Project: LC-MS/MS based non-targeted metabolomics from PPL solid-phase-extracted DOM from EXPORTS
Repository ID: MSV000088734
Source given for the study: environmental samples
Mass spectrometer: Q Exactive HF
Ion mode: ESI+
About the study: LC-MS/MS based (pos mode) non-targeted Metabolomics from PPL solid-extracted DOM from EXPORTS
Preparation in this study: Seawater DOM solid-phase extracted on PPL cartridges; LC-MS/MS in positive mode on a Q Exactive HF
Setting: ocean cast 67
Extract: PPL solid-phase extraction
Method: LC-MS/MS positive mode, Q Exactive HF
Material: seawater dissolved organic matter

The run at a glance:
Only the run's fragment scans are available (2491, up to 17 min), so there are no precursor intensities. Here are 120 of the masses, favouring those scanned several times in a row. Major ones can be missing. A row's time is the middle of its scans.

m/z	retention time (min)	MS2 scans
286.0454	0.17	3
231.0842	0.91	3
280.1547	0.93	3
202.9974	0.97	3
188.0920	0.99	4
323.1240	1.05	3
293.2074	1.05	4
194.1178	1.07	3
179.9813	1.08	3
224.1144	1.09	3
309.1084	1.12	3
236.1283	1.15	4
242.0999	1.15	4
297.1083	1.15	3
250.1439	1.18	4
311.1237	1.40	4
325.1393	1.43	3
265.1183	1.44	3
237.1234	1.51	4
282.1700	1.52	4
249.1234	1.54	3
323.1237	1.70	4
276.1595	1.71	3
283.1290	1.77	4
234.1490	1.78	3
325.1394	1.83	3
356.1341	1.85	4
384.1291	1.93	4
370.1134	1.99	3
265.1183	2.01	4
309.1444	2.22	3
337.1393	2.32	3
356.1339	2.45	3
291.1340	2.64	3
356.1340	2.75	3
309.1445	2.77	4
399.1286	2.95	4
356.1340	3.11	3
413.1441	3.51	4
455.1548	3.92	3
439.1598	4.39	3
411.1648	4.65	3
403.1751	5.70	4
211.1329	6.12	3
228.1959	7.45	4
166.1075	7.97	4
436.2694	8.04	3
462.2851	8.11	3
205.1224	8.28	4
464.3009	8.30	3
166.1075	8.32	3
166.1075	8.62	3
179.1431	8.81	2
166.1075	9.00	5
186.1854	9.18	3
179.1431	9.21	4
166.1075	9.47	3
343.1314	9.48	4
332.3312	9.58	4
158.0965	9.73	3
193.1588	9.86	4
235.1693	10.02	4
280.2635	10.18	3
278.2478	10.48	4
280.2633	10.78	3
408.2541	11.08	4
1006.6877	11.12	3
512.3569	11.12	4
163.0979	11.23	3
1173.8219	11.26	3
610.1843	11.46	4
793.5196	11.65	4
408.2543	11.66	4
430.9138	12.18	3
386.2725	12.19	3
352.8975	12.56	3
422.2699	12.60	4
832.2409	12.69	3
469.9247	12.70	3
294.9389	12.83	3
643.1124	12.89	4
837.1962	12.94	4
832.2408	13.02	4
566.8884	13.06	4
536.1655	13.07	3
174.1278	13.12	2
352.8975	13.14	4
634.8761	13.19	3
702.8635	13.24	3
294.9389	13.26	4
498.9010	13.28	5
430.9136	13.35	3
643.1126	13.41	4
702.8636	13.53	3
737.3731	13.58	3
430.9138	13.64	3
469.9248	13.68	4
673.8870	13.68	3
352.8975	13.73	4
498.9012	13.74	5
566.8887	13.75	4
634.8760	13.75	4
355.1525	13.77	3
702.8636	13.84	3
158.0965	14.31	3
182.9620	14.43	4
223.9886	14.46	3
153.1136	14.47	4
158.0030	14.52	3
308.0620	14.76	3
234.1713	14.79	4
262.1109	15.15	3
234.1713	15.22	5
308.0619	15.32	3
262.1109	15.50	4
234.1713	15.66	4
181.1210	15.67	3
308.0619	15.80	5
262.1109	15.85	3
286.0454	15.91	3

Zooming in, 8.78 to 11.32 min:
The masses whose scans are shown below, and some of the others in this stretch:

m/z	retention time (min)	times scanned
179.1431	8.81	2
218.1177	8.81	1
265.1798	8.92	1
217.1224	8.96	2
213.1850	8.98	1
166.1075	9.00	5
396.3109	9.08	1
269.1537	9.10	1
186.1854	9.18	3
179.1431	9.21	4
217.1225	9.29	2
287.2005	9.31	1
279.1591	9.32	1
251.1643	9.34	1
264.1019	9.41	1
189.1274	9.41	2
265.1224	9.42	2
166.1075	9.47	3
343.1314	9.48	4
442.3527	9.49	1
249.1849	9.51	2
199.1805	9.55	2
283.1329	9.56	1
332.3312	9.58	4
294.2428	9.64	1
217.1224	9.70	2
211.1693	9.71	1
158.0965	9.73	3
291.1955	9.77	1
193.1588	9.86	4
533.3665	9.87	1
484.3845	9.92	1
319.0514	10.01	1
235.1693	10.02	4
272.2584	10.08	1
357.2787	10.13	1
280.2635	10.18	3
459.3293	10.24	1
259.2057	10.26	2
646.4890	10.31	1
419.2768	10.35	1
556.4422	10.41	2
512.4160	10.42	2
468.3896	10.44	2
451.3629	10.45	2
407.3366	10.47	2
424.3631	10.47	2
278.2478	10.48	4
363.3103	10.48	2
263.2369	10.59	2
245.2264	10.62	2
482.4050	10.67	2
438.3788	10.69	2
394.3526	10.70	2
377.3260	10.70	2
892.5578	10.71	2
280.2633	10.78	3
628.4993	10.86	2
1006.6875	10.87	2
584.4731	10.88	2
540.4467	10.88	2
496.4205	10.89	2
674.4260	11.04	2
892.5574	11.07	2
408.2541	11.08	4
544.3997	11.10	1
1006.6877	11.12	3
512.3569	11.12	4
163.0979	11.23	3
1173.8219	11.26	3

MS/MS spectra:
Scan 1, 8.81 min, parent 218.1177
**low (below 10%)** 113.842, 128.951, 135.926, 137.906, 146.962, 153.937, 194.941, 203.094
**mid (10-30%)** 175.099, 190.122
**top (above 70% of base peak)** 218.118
Composition C13H16NO2+; not identified further. (p = 0.98).
Peak assignments:
218.118 C13H16NO2+ (precursor)
203.094 C12H13NO2+•
190.122 C12H16NO+ (loss of CO)
175.099 C11H13NO+•
Possible structures for C13H15NO2 [M+H]+ (probability):
7-methoxy-1,2,4-trimethylindole-3-carbaldehyde, COc1ccc(C)c2c(C=O)c(C)n(C)c12: 6%
5-methoxy-1,2,7-trimethylindole-3-carbaldehyde, COc1cc(C)c2c(c1)c(C=O)c(C)n2C: 4%
something else: 90%

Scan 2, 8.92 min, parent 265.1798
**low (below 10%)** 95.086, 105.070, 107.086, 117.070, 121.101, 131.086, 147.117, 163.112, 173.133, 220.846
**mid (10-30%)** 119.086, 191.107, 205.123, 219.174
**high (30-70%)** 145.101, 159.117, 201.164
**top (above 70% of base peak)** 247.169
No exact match. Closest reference: parthenolide, C=C1C(=O)OC2C1CCC(C)=CCCC1(C)OC21 ([M+H]+ 249.1485), shifted by +16.0313 (+CH4). 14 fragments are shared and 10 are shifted. That gives C16H24O3 ([M+H]+). Treat the relationship as a lead only.
Peak assignments:
247.169 C16H23O2+ (loss of H2O)
205.123 C13H17O2+ (loss of C3H8O)
201.164 C15H21+ (loss of CH2O2 + H2O)
191.107 C12H15O2+ (loss of C4H10O)
173.133 C13H17+ (loss of C3H8O3)
163.112 C11H15O+
159.117 C12H15+
147.117 C11H15+
145.101 C11H13+
131.086 C10H11+
121.101 C9H13+
119.086 C9H11+
117.070 C9H9+
107.086 C8H11+
105.070 C8H9+
95.086 C7H11+

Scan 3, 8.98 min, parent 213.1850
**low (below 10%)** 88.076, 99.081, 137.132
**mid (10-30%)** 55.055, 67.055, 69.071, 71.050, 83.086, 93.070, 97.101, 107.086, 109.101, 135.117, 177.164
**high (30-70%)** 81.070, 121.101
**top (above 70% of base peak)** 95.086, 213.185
C13H25O2+; most likely C13H24O2 as [M+H]+. No structure assigned. (p = 0.91).
Peak assignments:
213.185 C13H25O2+ (precursor)
177.164 C13H21+ (loss of 2 H2O)
137.132 C10H17+ (loss of C3H8O2)
135.117 C10H15+
109.101 C8H13+
107.086 C8H11+
99.081 C6H11O+
97.101 C7H13+
95.086 C7H11+
93.070 C7H9+
83.086 C6H11+
81.070 C6H9+
71.050 C4H7O+
69.071 C5H9+
67.055 C5H7+
55.055 C4H7+

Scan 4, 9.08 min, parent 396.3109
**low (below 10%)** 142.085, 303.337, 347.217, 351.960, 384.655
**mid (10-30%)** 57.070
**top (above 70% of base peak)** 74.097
Composition C23H42NO4+; not identified further. (p = 0.94).
Peak assignments:
74.097 C4H12N+
57.070 C4H9+

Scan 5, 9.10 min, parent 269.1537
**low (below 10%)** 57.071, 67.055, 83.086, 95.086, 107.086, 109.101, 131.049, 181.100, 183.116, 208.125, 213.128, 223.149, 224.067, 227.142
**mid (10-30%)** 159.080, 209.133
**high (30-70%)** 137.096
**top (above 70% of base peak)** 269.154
Composition C18H21O2+; not identified further. (p = 0.99).
Peak assignments:
269.154 C18H21O2+ (precursor)
223.149 C17H19+ (loss of CH2O2)
213.128 C15H17O+ (loss of C3H4O)
209.133 C16H17+ (loss of C2H4O2)
208.125 C16H16+•
159.080 C11H11O+
137.096 C9H13O+
131.049 C9H7O+
109.101 C8H13+
107.086 C8H11+
95.086 C7H11+
83.086 C6H11+
67.055 C5H7+
57.071 C4H9+

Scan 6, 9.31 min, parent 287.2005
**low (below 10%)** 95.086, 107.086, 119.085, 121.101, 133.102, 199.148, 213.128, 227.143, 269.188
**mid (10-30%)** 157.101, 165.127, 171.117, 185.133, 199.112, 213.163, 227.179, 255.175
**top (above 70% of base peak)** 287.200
Composition C19H27O2+; not identified further. (p = 1.00).
Peak assignments:
287.200 C19H27O2+ (precursor)
255.175 C18H23O+ (loss of CH4O)
227.143 C16H19O+ (loss of C3H8O)
213.128 C15H17O+ (loss of C4H10O)
199.148 C15H19+ (loss of C4H8O2)
199.112 C14H15O+ (loss of C5H12O)
185.133 C14H17+
171.117 C13H15+
165.127 C11H17O+
157.101 C12H13+
133.102 C10H13+
121.101 C9H13+
119.085 C9H11+
107.086 C8H11+
95.086 C7H11+

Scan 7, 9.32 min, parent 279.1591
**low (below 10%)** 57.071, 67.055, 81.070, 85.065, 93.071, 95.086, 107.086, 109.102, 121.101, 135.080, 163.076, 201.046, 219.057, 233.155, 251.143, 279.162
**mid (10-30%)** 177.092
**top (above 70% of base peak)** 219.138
Composition C16H23O4+; not identified further. (p = 1.00).
Peak assignments:
279.162 C16H23O4+ (precursor)
233.155 C15H21O2+ (loss of CH2O2)
219.138 C14H19O2+ (loss of C2H4O2)
177.092 C11H13O2+
163.076 C10H11O2+
135.080 C9H11O+
109.102 C8H13+
107.086 C8H11+
95.086 C7H11+
85.065 C5H9O+
81.070 C6H9+
57.071 C4H9+

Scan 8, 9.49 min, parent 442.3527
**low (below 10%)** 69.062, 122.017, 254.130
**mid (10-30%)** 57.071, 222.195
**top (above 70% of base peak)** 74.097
Ion formula probably C25H48NO5+. (p = 0.82).
Peak assignments:
74.097 C4H12N+
57.071 C4H9+

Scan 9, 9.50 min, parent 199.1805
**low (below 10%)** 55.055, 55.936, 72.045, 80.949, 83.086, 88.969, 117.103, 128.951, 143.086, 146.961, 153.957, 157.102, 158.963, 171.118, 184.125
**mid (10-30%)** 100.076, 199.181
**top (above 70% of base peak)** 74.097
C11H23N2O+; most likely C11H22N2O as [M+H]+. No structure assigned. A better scan would help confirm this. (p = 0.91).
Peak assignments:
199.181 C11H23N2O+ (precursor)
100.076 C5H10NO+ (loss of C6H13N)
83.086 C6H11+
74.097 C4H12N+
72.045 C3H6NO+
55.055 C4H7+
Possible structures for C11H22N2O [M+H]+ (probability):
3-cyclohexyl-1,1-diethylurea, CCN(CC)C(=O)NC1CCCCC1: 41%
something else: 59%

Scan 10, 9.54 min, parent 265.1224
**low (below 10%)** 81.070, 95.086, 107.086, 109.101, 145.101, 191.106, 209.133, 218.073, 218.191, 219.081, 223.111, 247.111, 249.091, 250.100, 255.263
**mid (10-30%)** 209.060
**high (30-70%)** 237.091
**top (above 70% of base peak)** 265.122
Composition C18H17O2+; not identified further. (p = 0.99).
Peak assignments:
265.122 C18H17O2+ (precursor)
249.091 C17H13O2+ (loss of CH4)
237.091 C16H13O2+ (loss of C2H4)
223.111 C16H15O+ (loss of C2H2O)
219.081 C16H11O+ (loss of C2H6O)
209.133 C16H17+ (loss of C2O2)
209.060 C14H9O2+ (loss of C4H8)
145.101 C11H13+
107.086 C8H11+
95.086 C7H11+
81.070 C6H9+

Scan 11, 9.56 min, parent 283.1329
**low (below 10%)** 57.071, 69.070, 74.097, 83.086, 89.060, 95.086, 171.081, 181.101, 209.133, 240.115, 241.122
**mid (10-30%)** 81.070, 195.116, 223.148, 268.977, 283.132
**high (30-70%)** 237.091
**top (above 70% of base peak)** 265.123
Composition C18H19O3+; not identified further. (p = 1.00).
Peak assignments:
283.132 C18H19O3+ (precursor)
265.123 C18H17O2+ (loss of H2O)
237.091 C16H13O2+ (loss of C2H6O)
209.133 C16H17+ (loss of C2H2O3)
181.101 C14H13+
171.081 C12H11O+
95.086 C7H11+
83.086 C6H11+
81.070 C6H9+
69.070 C5H9+
57.071 C4H9+

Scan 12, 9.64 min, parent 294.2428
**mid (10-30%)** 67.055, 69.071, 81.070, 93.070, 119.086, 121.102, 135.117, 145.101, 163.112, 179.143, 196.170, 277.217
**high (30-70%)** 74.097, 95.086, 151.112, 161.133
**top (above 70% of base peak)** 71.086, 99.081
Composition C18H32NO2+; not identified further. (p = 0.99).
Peak assignments:
277.217 C18H29O2+ (loss of NH3)
196.170 C12H22NO+ (loss of C6H10O)
179.143 C12H19O+
163.112 C11H15O+
161.133 C12H17+
151.112 C10H15O+
145.101 C11H13+
135.117 C10H15+
121.102 C9H13+
119.086 C9H11+
99.081 C6H11O+
95.086 C7H11+
93.070 C7H9+
81.070 C6H9+
74.097 C4H12N+
71.086 C5H11+
69.071 C5H9+
67.055 C5H7+

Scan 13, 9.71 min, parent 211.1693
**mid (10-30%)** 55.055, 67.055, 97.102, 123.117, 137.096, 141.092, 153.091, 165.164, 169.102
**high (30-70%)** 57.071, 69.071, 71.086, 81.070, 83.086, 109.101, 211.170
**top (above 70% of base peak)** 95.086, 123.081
Composition C13H23O2+; not identified further. (p = 0.99).
Peak assignments:
211.170 C13H23O2+ (precursor)
165.164 C12H21+ (loss of CH2O2)
153.091 C9H13O2+ (loss of C4H10)
141.092 C8H13O2+ (loss of C5H10)
137.096 C9H13O+ (loss of C4H10O)
123.117 C9H15+ (loss of C4H8O2)
123.081 C8H11O+ (loss of C5H12O)
109.101 C8H13+
97.102 C7H13+
95.086 C7H11+
83.086 C6H11+
81.070 C6H9+
71.086 C5H11+
69.071 C5H9+
67.055 C5H7+
57.071 C4H9+
55.055 C4H7+

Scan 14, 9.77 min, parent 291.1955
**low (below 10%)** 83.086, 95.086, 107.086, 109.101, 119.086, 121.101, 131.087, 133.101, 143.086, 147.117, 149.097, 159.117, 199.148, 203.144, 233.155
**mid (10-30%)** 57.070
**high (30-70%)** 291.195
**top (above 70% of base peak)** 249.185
Composition C18H27O3+; not identified further. (p = 0.99).
Peak assignments:
291.195 C18H27O3+ (precursor)
249.185 C16H25O2+ (loss of C2H2O)
233.155 C15H21O2+ (loss of C3H6O)
203.144 C14H19O+ (loss of C4H8O2)
199.148 C15H19+ (loss of C3H8O3)
159.117 C12H15+
149.097 C10H13O+
147.117 C11H15+
143.086 C11H11+
133.101 C10H13+
131.087 C10H11+
121.101 C9H13+
119.086 C9H11+
109.101 C8H13+
107.086 C8H11+
95.086 C7H11+
83.086 C6H11+
57.070 C4H9+

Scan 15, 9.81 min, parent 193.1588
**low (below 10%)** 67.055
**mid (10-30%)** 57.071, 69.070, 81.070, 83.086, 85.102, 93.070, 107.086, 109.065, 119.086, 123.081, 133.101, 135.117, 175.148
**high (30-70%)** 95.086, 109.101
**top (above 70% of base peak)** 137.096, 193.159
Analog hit: 2,4,7,9-Tetramethyl-5-decyne-4,7-diol | CC(C)CC(C)(O)C#CC(C)(O)CC(C)C | [M+H-H2O]+ | delta -16.0313 | -CH4. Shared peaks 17, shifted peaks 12. Ion formula C13H21O+. The link is tentative.
Peak assignments:
193.159 C13H21O+ (precursor)
175.148 C13H19+ (loss of H2O)
137.096 C9H13O+ (loss of C4H8)
135.117 C10H15+ (loss of C3H6O)
133.101 C10H13+ (loss of C3H8O)
123.081 C8H11O+ (loss of C5H10)
119.086 C9H11+ (loss of C4H10O)
109.101 C8H13+ (loss of C5H8O)
109.065 C7H9O+ (loss of C6H12)
107.086 C8H11+ (loss of C5H10O)
95.086 C7H11+ (loss of C6H10O)
93.070 C7H9+
85.102 C6H13+
83.086 C6H11+
81.070 C6H9+
69.070 C5H9+
67.055 C5H7+
57.071 C4H9+

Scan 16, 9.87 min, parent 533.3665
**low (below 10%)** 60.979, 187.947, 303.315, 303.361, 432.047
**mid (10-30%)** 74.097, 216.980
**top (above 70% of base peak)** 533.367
Composition C26H54NaO9+; not identified further. This ion alone may not settle the call.

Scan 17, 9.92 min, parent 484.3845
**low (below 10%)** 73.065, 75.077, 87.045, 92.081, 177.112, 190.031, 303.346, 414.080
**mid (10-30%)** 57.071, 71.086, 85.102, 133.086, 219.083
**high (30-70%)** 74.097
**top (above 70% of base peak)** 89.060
Composition C24H54NO8+; not identified further. (p = 0.92). Class: Organooxygen compounds.
Peak assignments:
177.112 C8H17O4+
133.086 C6H13O3+
89.060 C4H9O2+
87.045 C4H7O2+
85.102 C6H13+
73.065 C4H9O+
71.086 C5H11+
57.071 C4H9+

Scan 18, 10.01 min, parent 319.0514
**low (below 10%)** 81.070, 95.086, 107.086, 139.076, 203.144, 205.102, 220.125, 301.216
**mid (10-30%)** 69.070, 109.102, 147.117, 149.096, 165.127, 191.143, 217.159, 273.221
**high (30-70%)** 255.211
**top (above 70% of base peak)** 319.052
By mass alone: 109.102 C8H13+, 107.086 C8H11+, 95.086 C7H11+, 81.070 C6H9+, 69.070 C5H9+.

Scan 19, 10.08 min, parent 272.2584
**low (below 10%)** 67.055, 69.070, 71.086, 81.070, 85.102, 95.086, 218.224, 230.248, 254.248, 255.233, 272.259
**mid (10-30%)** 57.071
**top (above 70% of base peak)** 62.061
Tentatively Myristoyl Ethanolamide, CCCCCCCCCCCCCC(=O)NCCO or a related isomer (C16H33NO2, [M+H]+). (p = 0.69).
Peak assignments:
272.259 C16H34NO2+ (precursor)
255.233 C16H31O2+ (loss of NH3)
254.248 C16H32NO+ (loss of H2O)
95.086 C7H11+
85.102 C6H13+
71.086 C5H11+
69.070 C5H9+
62.061 C2H8NO+
57.071 C4H9+
Possible structures for C16H33NO2 [M+H]+ (probability):
Myristoyl Ethanolamide, CCCCCCCCCCCCCC(=O)NCCO: 46%
something else: 54%

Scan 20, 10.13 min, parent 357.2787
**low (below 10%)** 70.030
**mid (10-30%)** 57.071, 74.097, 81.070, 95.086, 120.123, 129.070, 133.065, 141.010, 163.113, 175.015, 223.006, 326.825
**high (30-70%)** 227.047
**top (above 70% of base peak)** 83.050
Ion formula probably C24H37O2+. (p = 0.63).
Peak assignments:
163.113 C11H15O+
133.065 C9H9O+
129.070 C10H9+
95.086 C7H11+
83.050 C5H7O+
81.070 C6H9+
57.071 C4H9+

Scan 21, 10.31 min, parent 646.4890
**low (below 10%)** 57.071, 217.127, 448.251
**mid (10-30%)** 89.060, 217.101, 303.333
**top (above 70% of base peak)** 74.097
Tentative formulas, best first: C35H68NO9+ 0.64. Under C35H68NO9+: fragments: 217.101 C17H13+, 74.097 C4H12N+, 57.071 C4H9+.

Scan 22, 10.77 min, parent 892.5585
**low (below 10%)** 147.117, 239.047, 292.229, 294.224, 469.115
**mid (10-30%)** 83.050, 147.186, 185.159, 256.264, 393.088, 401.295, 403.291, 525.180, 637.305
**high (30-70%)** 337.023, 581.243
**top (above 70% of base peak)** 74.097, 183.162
By mass alone: 147.117 C11H15+, 83.050 C5H7O+, 74.097 C4H12N+.

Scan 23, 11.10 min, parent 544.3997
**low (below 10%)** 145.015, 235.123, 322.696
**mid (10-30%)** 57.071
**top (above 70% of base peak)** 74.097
Ion formula probably C33H54NO5+. (p = 0.52).
Peak assignments:
74.097 C4H12N+
57.071 C4H9+

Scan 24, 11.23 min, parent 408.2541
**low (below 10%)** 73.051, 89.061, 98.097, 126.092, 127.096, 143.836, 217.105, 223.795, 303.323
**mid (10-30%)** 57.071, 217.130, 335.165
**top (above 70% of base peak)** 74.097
By mass alone: 126.092 C7H12NO+, 98.097 C6H12N+, 74.097 C4H12N+.

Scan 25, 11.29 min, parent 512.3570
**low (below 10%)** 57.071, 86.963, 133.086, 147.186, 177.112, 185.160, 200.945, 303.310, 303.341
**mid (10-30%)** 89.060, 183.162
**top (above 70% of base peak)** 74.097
By mass alone: 133.086 C6H13O3+, 89.060 C4H9O2+, 74.097 C4H12N+. Often a marker: 89.060 (polyethylene glycol unit); isomers are possible. Tentative formulas, best first: C28H50NO7+ 0.23.

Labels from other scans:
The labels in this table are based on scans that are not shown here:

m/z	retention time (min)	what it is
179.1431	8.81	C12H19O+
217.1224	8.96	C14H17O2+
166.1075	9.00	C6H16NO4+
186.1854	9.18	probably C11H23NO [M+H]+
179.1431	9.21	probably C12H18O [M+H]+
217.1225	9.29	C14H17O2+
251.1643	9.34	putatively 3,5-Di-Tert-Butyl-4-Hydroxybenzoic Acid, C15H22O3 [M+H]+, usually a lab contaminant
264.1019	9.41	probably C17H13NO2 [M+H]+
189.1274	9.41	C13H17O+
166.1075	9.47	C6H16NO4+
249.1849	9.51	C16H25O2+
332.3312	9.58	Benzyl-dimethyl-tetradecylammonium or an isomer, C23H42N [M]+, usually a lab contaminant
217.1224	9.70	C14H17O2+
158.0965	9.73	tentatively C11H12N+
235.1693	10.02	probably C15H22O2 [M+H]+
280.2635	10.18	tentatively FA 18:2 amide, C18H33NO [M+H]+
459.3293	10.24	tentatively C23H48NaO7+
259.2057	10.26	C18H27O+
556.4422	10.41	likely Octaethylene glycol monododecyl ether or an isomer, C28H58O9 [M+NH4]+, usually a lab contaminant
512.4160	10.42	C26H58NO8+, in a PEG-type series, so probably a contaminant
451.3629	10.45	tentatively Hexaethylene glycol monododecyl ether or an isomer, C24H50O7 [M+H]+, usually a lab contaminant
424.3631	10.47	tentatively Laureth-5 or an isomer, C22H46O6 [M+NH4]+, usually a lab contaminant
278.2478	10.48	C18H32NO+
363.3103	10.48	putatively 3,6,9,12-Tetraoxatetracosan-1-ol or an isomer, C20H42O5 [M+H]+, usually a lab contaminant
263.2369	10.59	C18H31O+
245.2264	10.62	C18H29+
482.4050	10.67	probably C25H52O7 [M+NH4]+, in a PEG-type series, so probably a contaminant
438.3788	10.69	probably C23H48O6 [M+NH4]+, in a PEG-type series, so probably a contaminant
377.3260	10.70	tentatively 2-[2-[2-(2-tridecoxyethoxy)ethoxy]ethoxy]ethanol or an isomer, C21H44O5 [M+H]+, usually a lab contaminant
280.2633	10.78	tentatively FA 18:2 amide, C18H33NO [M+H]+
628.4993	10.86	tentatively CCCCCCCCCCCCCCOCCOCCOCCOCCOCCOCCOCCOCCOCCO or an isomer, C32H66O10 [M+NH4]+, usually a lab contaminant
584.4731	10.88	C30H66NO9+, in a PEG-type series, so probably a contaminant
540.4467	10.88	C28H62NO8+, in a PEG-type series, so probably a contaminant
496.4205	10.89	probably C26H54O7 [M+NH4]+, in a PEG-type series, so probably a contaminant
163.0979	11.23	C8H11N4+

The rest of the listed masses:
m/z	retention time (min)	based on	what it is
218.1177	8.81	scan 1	C13H16NO2+
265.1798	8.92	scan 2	probably C16H24O3 [M+H]+
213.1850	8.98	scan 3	probably C13H24O2 [M+H]+
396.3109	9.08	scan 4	C23H42NO4+
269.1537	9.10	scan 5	C18H21O2+
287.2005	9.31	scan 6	C19H27O2+
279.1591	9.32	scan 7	C16H23O4+
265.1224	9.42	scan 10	C18H17O2+
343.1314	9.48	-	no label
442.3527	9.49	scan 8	tentatively C25H48NO5+
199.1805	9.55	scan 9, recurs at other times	probably C11H22N2O [M+H]+ (perhaps background, or a peak's tail)
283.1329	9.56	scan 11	C18H19O3+
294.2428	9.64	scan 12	C18H32NO2+
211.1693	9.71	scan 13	C13H23O2+
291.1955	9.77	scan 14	C18H27O3+
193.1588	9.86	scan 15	C13H21O+
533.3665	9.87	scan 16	probably C26H54NaO9+
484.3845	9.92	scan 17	C24H54NO8+
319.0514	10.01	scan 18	no label
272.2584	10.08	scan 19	tentatively Myristoyl Ethanolamide or an isomer, C16H33NO2 [M+H]+
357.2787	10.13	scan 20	tentatively C24H37O2+
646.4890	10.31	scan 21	no label
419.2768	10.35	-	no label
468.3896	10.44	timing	probably [M+NH4]+ of the molecule that gives 451.3629 (tentatively Hexaethylene glycol monododecyl ether or an isomer), usually a lab contaminant
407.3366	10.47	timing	probably [M+H]+ of the molecule that gives 424.3631 (tentatively Laureth-5 or an isomer), usually a lab contaminant
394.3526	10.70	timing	probably [M+NH4]+ of the molecule that gives 377.3260 (C21H44O5), usually a lab contaminant
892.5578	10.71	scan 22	no label
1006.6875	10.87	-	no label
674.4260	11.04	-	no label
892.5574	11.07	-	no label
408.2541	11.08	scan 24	no label
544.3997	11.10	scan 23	tentatively C33H54NO5+
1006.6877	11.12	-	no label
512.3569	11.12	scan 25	no label
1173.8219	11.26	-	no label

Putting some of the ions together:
- At 10.45 min, 2 masses probably come from one molecule, tentatively Hexaethylene glycol monododecyl ether or an isomer (C24H50O7), usually a lab contaminant: 451.3629 [M+H]+ and 468.3896 [M+NH4]+.
- At 10.47 min, 2 masses probably come from one molecule, tentatively Laureth-5 or an isomer (C22H46O6), usually a lab contaminant: 424.3631 [M+NH4]+ and 407.3366 [M+H]+.
- At 10.70 min, 2 masses probably come from one molecule, tentatively 2-[2-[2-(2-tridecoxyethoxy)ethoxy]ethoxy]ethanol or an isomer (C21H44O5), usually a lab contaminant: 377.3260 [M+H]+ and 394.3526 [M+NH4]+.